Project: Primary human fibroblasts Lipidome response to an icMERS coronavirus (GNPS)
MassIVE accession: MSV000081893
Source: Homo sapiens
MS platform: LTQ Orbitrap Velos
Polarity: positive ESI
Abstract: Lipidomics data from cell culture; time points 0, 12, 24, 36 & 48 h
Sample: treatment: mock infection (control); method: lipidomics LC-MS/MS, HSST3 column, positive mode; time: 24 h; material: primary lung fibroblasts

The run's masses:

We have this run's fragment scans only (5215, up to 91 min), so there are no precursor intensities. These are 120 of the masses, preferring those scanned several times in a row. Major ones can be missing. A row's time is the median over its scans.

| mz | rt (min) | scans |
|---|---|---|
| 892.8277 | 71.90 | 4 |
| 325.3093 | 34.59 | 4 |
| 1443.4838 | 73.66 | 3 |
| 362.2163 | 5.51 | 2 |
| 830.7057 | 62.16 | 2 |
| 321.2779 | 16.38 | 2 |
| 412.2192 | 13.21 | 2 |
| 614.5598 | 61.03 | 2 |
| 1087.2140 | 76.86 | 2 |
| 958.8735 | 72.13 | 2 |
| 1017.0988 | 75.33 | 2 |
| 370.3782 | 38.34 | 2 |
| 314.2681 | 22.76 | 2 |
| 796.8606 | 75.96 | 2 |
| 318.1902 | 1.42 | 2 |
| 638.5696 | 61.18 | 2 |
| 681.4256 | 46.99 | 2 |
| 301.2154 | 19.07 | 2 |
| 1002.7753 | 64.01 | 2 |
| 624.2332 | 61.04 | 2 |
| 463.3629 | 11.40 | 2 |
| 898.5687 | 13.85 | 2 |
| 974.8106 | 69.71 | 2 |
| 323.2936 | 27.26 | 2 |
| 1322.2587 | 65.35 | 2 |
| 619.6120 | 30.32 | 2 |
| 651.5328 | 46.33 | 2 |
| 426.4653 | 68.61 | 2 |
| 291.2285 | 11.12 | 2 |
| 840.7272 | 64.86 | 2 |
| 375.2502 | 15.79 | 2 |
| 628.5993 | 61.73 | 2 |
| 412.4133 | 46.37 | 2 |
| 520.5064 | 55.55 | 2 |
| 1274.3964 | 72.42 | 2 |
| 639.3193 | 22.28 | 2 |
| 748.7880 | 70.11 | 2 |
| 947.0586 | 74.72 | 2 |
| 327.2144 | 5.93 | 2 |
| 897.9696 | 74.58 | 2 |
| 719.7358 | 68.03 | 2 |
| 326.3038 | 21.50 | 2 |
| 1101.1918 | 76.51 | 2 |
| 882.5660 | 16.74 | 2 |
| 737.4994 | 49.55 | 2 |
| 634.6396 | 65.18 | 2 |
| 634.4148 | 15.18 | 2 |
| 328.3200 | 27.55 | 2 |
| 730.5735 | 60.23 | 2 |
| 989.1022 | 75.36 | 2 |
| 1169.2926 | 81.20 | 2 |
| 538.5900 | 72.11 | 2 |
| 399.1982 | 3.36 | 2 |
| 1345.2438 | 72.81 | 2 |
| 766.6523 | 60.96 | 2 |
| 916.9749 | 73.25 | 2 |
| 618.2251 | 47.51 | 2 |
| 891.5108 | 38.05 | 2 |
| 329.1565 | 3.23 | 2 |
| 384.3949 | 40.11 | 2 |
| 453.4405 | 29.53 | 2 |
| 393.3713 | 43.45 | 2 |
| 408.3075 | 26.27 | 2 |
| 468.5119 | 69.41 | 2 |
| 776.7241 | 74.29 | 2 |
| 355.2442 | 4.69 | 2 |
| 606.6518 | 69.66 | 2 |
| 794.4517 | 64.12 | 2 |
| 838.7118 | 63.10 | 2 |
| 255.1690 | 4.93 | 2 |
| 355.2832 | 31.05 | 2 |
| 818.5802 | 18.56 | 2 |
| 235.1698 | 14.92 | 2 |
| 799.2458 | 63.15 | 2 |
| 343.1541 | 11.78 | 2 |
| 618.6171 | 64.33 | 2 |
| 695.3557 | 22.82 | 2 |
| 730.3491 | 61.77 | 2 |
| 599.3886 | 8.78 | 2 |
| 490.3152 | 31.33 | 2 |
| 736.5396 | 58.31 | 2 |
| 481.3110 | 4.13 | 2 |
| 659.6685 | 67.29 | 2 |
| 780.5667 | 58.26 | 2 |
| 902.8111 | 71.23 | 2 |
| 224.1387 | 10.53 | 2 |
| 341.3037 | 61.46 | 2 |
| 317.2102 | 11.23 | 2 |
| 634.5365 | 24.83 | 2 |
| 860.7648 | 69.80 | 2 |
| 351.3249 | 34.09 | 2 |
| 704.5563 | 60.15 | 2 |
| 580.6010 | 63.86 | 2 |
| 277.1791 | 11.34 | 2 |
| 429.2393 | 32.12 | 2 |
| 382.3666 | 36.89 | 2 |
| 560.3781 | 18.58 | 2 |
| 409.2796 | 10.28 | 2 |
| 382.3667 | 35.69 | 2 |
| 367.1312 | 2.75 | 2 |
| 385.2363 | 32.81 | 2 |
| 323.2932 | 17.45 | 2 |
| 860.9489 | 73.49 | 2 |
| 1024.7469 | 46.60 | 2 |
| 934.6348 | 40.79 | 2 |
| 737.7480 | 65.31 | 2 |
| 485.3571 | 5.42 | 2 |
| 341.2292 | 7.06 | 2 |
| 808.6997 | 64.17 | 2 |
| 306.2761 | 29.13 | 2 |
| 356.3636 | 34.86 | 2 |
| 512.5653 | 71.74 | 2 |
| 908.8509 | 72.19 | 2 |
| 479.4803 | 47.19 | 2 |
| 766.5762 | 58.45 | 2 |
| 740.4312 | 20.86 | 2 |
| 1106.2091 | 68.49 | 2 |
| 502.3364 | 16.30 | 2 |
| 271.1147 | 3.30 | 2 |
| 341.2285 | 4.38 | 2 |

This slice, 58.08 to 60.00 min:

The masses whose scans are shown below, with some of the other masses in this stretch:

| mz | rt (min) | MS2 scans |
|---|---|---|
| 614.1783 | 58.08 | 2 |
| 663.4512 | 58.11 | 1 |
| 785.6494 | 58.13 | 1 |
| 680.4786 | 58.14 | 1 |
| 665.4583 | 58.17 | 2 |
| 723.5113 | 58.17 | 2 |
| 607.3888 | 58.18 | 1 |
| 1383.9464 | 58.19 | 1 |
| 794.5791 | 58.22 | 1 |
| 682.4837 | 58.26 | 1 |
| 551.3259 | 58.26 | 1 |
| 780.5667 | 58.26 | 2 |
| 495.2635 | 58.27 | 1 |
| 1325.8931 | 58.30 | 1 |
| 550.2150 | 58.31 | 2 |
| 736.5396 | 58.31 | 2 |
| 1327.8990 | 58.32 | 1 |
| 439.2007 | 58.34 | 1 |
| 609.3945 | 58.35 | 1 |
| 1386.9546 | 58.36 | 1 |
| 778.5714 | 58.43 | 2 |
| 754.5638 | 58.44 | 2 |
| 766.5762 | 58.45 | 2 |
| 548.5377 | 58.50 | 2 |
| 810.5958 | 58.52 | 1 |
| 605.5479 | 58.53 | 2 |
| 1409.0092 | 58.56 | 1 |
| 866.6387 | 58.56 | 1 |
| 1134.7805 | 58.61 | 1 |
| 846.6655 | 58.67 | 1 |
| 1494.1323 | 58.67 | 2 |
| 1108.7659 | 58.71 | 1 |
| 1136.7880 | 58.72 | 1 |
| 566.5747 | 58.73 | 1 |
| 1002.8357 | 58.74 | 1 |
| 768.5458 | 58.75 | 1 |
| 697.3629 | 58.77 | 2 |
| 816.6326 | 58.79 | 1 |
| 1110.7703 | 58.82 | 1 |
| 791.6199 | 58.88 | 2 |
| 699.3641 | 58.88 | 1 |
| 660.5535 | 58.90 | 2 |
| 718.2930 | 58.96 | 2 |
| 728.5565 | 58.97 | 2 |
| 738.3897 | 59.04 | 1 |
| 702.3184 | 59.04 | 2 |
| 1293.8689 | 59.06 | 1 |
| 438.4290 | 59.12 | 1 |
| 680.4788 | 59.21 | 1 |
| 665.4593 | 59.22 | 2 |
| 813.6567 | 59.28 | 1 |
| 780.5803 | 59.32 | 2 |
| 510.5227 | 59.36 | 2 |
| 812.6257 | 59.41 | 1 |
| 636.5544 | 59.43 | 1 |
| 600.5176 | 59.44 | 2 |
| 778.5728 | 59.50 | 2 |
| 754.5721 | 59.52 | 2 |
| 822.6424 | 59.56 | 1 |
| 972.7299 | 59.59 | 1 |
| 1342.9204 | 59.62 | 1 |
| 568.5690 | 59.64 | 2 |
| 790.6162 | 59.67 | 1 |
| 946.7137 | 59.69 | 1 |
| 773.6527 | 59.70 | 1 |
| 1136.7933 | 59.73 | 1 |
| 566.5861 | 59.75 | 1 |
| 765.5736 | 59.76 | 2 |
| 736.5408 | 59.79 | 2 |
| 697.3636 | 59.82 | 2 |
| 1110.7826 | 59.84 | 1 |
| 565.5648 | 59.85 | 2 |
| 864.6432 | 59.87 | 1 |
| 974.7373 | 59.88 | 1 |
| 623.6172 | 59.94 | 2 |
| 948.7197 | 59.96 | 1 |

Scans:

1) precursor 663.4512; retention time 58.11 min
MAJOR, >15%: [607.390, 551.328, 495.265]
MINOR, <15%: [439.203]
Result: Likely Tris(2,4-di-tert-butylphenyl)phosphate, CC(C)(C)c1ccc(OP(=O)(Oc2ccc(C(C)(C)C)cc2C(C)(C)C)Oc2ccc(C(C)(C)C)cc2C(C)(C)C)c(C(C)(C)C)c1 or a close isomer (C42H63O4P, [M+H]+).
Peak assignments:
  m/z 439.203 C26H32O4P+
  m/z 495.265 C30H40O4P+
  m/z 551.328 C34H48O4P+
  m/z 607.390 C38H56O4P+ loss of C4H8
Candidates for C42H63O4P [M+H]+, with the chance of each:
  0.40 Tris(2,4-di-tert-butylphenyl)phosphate, CC(C)(C)c1ccc(OP(=O)(Oc2ccc(C(C)(C)C)cc2C(C)(C)C)Oc2ccc(C(C)(C)C)cc2C(C)(C)C)c(C(C)(C)C)c1
  0.04 tris(3,5-ditert-butylphenyl) phosphate, CC(C)(C)c1cc(OP(=O)(Oc2cc(C(C)(C)C)cc(C(C)(C)C)c2)Oc2cc(C(C)(C)C)cc(C(C)(C)C)c2)cc(C(C)(C)C)c1
  0.56 not listed

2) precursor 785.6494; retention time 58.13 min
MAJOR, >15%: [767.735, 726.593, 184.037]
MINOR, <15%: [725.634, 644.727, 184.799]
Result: Likely the lipid SM 40:2;O2 (C45H89N2O6P, [M+H]+).
Peak assignments:
  m/z 184.037 C4H11NO5P+
  m/z 725.634 C43H86N2O4P+ loss of C2H4O2

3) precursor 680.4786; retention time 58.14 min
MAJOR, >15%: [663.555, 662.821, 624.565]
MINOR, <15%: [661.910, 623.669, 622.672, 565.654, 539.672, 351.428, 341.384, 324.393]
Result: Best ion formula, uncertain: C42H67NO4P+. This ion alone may not settle the call. Much of the strong signal is not assigned to this ion.

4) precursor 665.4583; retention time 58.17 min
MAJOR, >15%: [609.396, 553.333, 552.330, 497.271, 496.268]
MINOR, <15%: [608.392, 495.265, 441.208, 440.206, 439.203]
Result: Ion formula C42H64O4P+; adduct and structure open. The selected precursor is its M+2 isotope peak.

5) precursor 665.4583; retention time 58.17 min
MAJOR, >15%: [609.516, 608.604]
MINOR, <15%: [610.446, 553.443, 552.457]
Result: Ion formula C42H64O4P+; adduct and structure open. The selected precursor is its M+2 isotope peak.

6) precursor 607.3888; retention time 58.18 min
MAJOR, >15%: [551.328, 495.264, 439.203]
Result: Likely formula C38H55O4P ([M+H]+, ion C38H56O4P+).
Peak assignments:
  m/z 439.203 C26H32O4P+
  m/z 495.264 C30H40O4P+
  m/z 551.328 C34H48O4P+ loss of C4H8
Candidates for C38H55O4P [M+H]+, with the chance of each:
  0.16 CC(C)(C)c1ccc(OP(=O)(Oc2ccc(C(C)(C)C)cc2C(C)(C)C)Oc2ccc(C(C)(C)C)cc2C(C)(C)C)cc1 (in silico)
  0.04 (2-tert-butylphenyl) bis(2,4-ditert-butylphenyl) phosphate, CC(C)(C)c1ccc(OP(=O)(Oc2ccccc2C(C)(C)C)Oc2ccc(C(C)(C)C)cc2C(C)(C)C)c(C(C)(C)C)c1
  0.80 not listed

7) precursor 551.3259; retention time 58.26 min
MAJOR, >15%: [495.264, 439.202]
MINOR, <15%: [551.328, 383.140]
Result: [M+H]+ of C34H47O4P; a weak lead is bis(2,4-ditert-butylphenyl) phenyl phosphate, CC(C)(C)c1ccc(OP(=O)(Oc2ccccc2)Oc2ccc(C(C)(C)C)cc2C(C)(C)C)c(C(C)(C)C)c1 or something close to it.
Peak assignments:
  m/z 383.140 C22H24O4P+
  m/z 439.202 C26H32O4P+
  m/z 495.264 C30H40O4P+ loss of C4H8
  m/z 551.328 C34H48O4P+ (precursor)
Candidates for C34H47O4P [M+H]+, with the chance of each:
  0.35 bis(2,4-ditert-butylphenyl) phenyl phosphate, CC(C)(C)c1ccc(OP(=O)(Oc2ccccc2)Oc2ccc(C(C)(C)C)cc2C(C)(C)C)c(C(C)(C)C)c1
  0.65 not listed

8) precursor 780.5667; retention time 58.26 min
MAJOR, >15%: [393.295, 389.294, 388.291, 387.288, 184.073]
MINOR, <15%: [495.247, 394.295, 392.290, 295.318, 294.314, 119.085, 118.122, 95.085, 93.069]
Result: Fragments with one fitting formula: 119.085 C9H11+, 118.122 C6H16NO+, 95.085 C7H11+, 93.069 C7H9+.

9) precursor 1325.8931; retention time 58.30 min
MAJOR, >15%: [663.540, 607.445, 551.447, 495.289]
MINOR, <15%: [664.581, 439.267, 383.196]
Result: Best ion formula, uncertain: C84H127O8P2+. This ion alone may not settle the call. Much of the strong signal is not assigned to this ion.

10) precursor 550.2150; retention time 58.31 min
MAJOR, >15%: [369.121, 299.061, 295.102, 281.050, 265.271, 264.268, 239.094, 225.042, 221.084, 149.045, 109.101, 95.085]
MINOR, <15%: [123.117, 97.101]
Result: Fragments with one fitting formula: 123.117 C9H15+, 109.101 C8H13+, 97.101 C7H13+, 95.085 C7H11+.

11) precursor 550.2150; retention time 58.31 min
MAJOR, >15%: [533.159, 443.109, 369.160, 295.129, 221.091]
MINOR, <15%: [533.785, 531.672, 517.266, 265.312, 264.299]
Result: Likely siloxane background ion. This scan alone may not settle the call.

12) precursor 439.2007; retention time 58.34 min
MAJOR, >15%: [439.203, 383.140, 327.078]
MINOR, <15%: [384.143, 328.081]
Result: Likely formula C26H31O4P ([M+H]+, ion C26H32O4P+).
Peak assignments:
  m/z 327.078 C18H16O4P+
  m/z 383.140 C22H24O4P+ loss of C4H8
  m/z 439.203 C26H32O4P+ (precursor)

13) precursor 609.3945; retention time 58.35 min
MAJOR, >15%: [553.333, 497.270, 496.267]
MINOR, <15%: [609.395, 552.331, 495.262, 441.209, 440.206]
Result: Best ion formula, uncertain: C38H56O4P+. The selected precursor is its M+2 isotope peak.

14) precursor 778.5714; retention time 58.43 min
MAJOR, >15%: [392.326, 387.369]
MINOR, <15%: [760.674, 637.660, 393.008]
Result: Ion formula C45H81NO7P+; adduct and structure open. This scan alone may not settle the call.
Peak assignments:
  m/z 392.326 C25H44O3+•

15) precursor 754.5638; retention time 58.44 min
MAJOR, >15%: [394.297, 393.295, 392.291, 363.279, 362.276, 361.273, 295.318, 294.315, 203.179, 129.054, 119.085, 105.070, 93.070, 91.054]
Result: Fragments with one fitting formula: 129.054 C6H9O3+, 119.085 C9H11+, 105.070 C8H9+, 93.070 C7H9+, 91.054 C7H7+. Often a marker: 91.054 (benzyl or tropylium); isomers are possible.

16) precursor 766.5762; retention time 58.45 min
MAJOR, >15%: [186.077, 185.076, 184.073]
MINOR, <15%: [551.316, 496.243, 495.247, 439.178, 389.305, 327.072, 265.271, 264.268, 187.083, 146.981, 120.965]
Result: Best ion formula, uncertain: C44H81NO7P+.
Peak assignments:
  m/z 184.073 C5H15NO4P+
  m/z 264.268 C18H34N+
  m/z 389.305 C25H41O3+

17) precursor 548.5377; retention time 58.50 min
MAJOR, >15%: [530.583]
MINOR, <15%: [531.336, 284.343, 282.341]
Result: Ion formula C36H70NO2+; adduct and structure open. This scan alone may not settle the call. Much of the strong signal is not assigned to this ion.

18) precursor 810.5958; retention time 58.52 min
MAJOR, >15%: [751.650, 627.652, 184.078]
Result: Best ion formula, uncertain: C46H85NO8P+. Much of the strong signal is not assigned to this ion.

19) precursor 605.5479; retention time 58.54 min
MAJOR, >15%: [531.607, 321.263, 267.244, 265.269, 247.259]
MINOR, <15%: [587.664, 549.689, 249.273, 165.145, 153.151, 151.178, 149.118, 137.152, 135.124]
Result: Best ion formula, uncertain: C39H73O4+. This scan alone may not settle the call. Much of the strong signal is not assigned to this ion.

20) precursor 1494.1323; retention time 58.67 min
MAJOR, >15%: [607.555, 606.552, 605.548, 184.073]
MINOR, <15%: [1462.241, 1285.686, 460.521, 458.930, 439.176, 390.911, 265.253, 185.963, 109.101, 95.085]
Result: Fragments with one fitting formula: 109.101 C8H13+, 95.085 C7H11+.

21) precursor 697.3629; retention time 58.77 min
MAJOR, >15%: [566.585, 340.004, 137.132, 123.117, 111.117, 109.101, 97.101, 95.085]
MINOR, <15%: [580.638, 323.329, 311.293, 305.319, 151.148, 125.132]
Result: Fragments with one fitting formula: 151.148 C11H19+, 137.132 C10H17+, 125.132 C9H17+, 123.117 C9H15+, 111.117 C8H15+, 109.101 C8H13+, 97.101 C7H13+, 95.085 C7H11+.

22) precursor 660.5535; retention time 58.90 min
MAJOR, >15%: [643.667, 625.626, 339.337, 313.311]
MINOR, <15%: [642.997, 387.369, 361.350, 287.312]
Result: Likely inorganic or metal-containing ion.

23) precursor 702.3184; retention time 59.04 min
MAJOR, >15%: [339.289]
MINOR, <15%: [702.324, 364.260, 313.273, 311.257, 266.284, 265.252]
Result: Tentative formulas, best first: C29H52NO18+, score 0.10; C47H44NO5+, score 0.09.

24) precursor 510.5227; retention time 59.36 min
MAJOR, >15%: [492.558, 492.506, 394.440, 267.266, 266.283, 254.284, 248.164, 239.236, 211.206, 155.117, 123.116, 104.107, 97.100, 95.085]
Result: Likely formula C33H67NO2 ([M+H]+, ion C33H68NO2+). This scan alone may not settle the call.
Peak assignments:
  m/z 95.085 C7H11+
  m/z 97.100 C7H13+
  m/z 104.107 C5H14NO+
  m/z 123.116 C9H15+
  m/z 211.206 C14H27O+
  m/z 239.236 C16H31O+
  m/z 254.284 C17H36N+
  m/z 266.283 C18H36N+
  m/z 267.266 C18H35O+
  m/z 394.440 C27H56N+

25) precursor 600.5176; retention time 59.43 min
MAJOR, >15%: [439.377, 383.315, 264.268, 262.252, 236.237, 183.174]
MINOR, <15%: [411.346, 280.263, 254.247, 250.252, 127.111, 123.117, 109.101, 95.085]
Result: Ion formula C35H70NO6+; adduct and structure open. Class: Glycerolipids.
Peak assignments:
  m/z 95.085 C7H11+
  m/z 109.101 C8H13+
  m/z 127.111 C8H15O+
  m/z 183.174 C12H23O+
  m/z 236.237 C16H30N+
  m/z 262.252 C18H32N+
  m/z 264.268 C18H34N+
  m/z 280.263 C18H34NO+
  m/z 383.315 C23H43O4+
  m/z 411.346 C25H47O4+
  m/z 439.377 C27H51O4+

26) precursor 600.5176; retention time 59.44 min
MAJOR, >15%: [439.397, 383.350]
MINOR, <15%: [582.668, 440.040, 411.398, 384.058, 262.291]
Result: Ion formula C35H70NO6+; adduct and structure open. This scan alone may not settle the call.

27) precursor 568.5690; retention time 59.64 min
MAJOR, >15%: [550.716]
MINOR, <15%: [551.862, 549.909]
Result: Likely inorganic or metal-containing ion.

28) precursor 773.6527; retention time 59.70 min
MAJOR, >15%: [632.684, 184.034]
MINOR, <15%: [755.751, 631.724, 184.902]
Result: Best ion formula, uncertain: C44H90N2O6P+. This scan alone may not settle the call.

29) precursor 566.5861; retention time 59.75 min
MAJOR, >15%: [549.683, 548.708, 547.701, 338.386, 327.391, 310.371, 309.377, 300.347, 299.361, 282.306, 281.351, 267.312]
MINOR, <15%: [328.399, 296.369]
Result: Best ion formula, uncertain: C37H76NO2+. This scan alone may not settle the call.

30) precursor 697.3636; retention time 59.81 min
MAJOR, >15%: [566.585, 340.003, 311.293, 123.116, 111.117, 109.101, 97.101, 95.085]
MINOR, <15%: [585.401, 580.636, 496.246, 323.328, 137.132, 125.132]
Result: Fragments with one fitting formula: 137.132 C10H17+, 125.132 C9H17+, 123.116 C9H15+, 111.117 C8H15+, 109.101 C8H13+, 97.101 C7H13+, 95.085 C7H11+.

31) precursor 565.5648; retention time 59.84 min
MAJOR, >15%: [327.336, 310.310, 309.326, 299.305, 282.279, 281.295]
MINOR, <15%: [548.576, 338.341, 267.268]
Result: Likely formula C36H72N2O2 ([M+H]+, ion C36H73N2O2+).
Peak assignments:
  m/z 267.268 C18H35O+
  m/z 281.295 C18H37N2+
  m/z 282.279 C18H36NO+
  m/z 299.305 C18H39N2O+
  m/z 309.326 C20H41N2+
  m/z 310.310 C20H40NO+
  m/z 327.336 C20H43N2O+
Candidates for C36H72N2O2 [M+H]+, with the chance of each:
  0.54 N-[2-(hexadecanoylamino)ethyl]octadecanamide, CCCCCCCCCCCCCCCCCC(=O)NCCNC(=O)CCCCCCCCCCCCCCC
  0.46 not listed

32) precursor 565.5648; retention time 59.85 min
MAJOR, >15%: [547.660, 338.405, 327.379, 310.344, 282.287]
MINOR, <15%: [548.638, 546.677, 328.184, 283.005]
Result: Ion formula C36H73N2O2+; adduct and structure open. This scan alone may not settle the call. Much of the strong signal is not assigned to this ion.

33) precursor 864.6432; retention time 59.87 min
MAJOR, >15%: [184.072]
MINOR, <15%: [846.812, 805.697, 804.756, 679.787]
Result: PC 42:5, C50H90NO8P, [M+H]+; phosphatidylcholine by its class-specific fragments. Only the total of carbons and double bonds is known.
Peak assignments:
  m/z 184.072 C5H15NO4P+

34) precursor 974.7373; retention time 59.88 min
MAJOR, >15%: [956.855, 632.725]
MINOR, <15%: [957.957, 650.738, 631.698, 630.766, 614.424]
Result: Best ion formula, uncertain: C54H102NO13+. The selected precursor is its M+2 isotope peak.

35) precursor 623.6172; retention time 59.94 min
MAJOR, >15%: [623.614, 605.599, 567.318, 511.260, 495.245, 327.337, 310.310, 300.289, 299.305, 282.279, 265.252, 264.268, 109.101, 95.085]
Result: Fragments with one fitting formula: 109.101 C8H13+, 95.085 C7H11+.

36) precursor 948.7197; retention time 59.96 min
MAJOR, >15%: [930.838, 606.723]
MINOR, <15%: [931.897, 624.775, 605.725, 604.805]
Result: Best ion formula, uncertain: C52H100NO13+. The selected precursor is its M+2 isotope peak.

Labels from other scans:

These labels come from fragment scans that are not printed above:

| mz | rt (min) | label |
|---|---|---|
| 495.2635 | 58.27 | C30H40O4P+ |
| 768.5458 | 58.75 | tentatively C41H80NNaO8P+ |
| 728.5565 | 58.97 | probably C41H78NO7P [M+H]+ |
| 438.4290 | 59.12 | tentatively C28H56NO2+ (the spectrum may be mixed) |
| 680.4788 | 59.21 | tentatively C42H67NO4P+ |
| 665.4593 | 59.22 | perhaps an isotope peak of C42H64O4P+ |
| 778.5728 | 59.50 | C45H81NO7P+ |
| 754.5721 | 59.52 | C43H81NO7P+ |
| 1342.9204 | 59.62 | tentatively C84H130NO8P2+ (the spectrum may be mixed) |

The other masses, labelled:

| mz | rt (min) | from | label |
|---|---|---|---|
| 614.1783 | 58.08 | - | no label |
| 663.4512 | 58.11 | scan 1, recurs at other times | likely Tris(2,4-di-tert-butylphenyl)phosphate or an isomer, C42H63O4P [M+H]+, usually a lab contaminant (perhaps background, or a peak's tail) |
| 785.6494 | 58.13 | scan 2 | likely SM 40:2;O2, C45H89N2O6P [M+H]+ |
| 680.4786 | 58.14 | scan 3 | tentatively C42H67NO4P+ (the spectrum may be mixed) |
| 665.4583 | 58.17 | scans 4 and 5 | perhaps an isotope peak of C42H64O4P+ |
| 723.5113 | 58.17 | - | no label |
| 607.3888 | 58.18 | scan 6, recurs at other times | probably C38H55O4P [M+H]+ (perhaps background, or a peak's tail) |
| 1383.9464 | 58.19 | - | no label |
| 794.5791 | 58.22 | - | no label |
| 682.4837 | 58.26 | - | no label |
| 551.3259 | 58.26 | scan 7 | tentatively bis(2,4-ditert-butylphenyl) phenyl phosphate or an isomer, C34H47O4P [M+H]+, usually a lab contaminant |
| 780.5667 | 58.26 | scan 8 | no label |
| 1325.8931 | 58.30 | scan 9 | tentatively C84H127O8P2+ (the spectrum may be mixed) |
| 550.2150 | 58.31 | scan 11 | probably a siloxane background ion |
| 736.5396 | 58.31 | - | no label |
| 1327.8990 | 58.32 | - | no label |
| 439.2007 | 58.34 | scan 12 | probably C26H31O4P [M+H]+ |
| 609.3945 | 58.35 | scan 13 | perhaps an isotope peak of C38H56O4P+ |
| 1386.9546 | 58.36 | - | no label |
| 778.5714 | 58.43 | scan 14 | probably C45H81NO7P+ |
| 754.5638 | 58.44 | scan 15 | no label |
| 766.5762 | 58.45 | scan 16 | tentatively C44H81NO7P+ |
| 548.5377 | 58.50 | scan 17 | probably C36H70NO2+ (the spectrum may be mixed) |
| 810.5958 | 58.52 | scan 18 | tentatively C46H85NO8P+ (the spectrum may be mixed) |
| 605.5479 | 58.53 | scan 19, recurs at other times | tentatively C39H73O4+ (the spectrum may be mixed) (perhaps background, or a peak's tail) |
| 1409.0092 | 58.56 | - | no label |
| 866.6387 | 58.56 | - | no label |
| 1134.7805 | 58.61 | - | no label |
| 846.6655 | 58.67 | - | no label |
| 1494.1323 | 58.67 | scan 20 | no label |
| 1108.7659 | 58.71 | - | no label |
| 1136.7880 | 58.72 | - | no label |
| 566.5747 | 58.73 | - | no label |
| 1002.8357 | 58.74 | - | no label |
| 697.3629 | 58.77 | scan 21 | no label |
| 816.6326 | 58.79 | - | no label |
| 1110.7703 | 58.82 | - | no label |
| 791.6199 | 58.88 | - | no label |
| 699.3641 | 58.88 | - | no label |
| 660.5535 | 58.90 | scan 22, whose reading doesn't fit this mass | no label |
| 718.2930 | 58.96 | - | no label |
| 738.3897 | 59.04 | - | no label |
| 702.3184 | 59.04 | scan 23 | no label |
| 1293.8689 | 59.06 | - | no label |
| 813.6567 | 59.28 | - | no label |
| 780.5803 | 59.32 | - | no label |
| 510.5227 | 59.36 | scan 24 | probably C33H67NO2 [M+H]+ |
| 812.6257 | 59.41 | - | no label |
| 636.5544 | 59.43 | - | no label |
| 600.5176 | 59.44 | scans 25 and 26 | C35H70NO6+ |
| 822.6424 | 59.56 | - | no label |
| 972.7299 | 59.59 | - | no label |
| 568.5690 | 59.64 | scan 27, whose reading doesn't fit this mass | no label |
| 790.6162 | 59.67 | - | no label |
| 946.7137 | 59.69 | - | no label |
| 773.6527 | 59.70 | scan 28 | tentatively C44H90N2O6P+ |
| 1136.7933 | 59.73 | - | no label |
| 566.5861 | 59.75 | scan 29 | tentatively C37H76NO2+ |
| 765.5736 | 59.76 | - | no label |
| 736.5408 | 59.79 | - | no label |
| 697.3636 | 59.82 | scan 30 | no label |
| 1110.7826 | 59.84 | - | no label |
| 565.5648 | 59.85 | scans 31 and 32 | probably C36H72N2O2 [M+H]+ |
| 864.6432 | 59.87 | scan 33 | PC 42:5, C50H90NO8P [M+H]+ |
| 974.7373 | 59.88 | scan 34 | perhaps an isotope peak of C54H102NO13+ |
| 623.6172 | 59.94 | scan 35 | no label |
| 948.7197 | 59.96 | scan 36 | perhaps an isotope peak of C52H100NO13+ |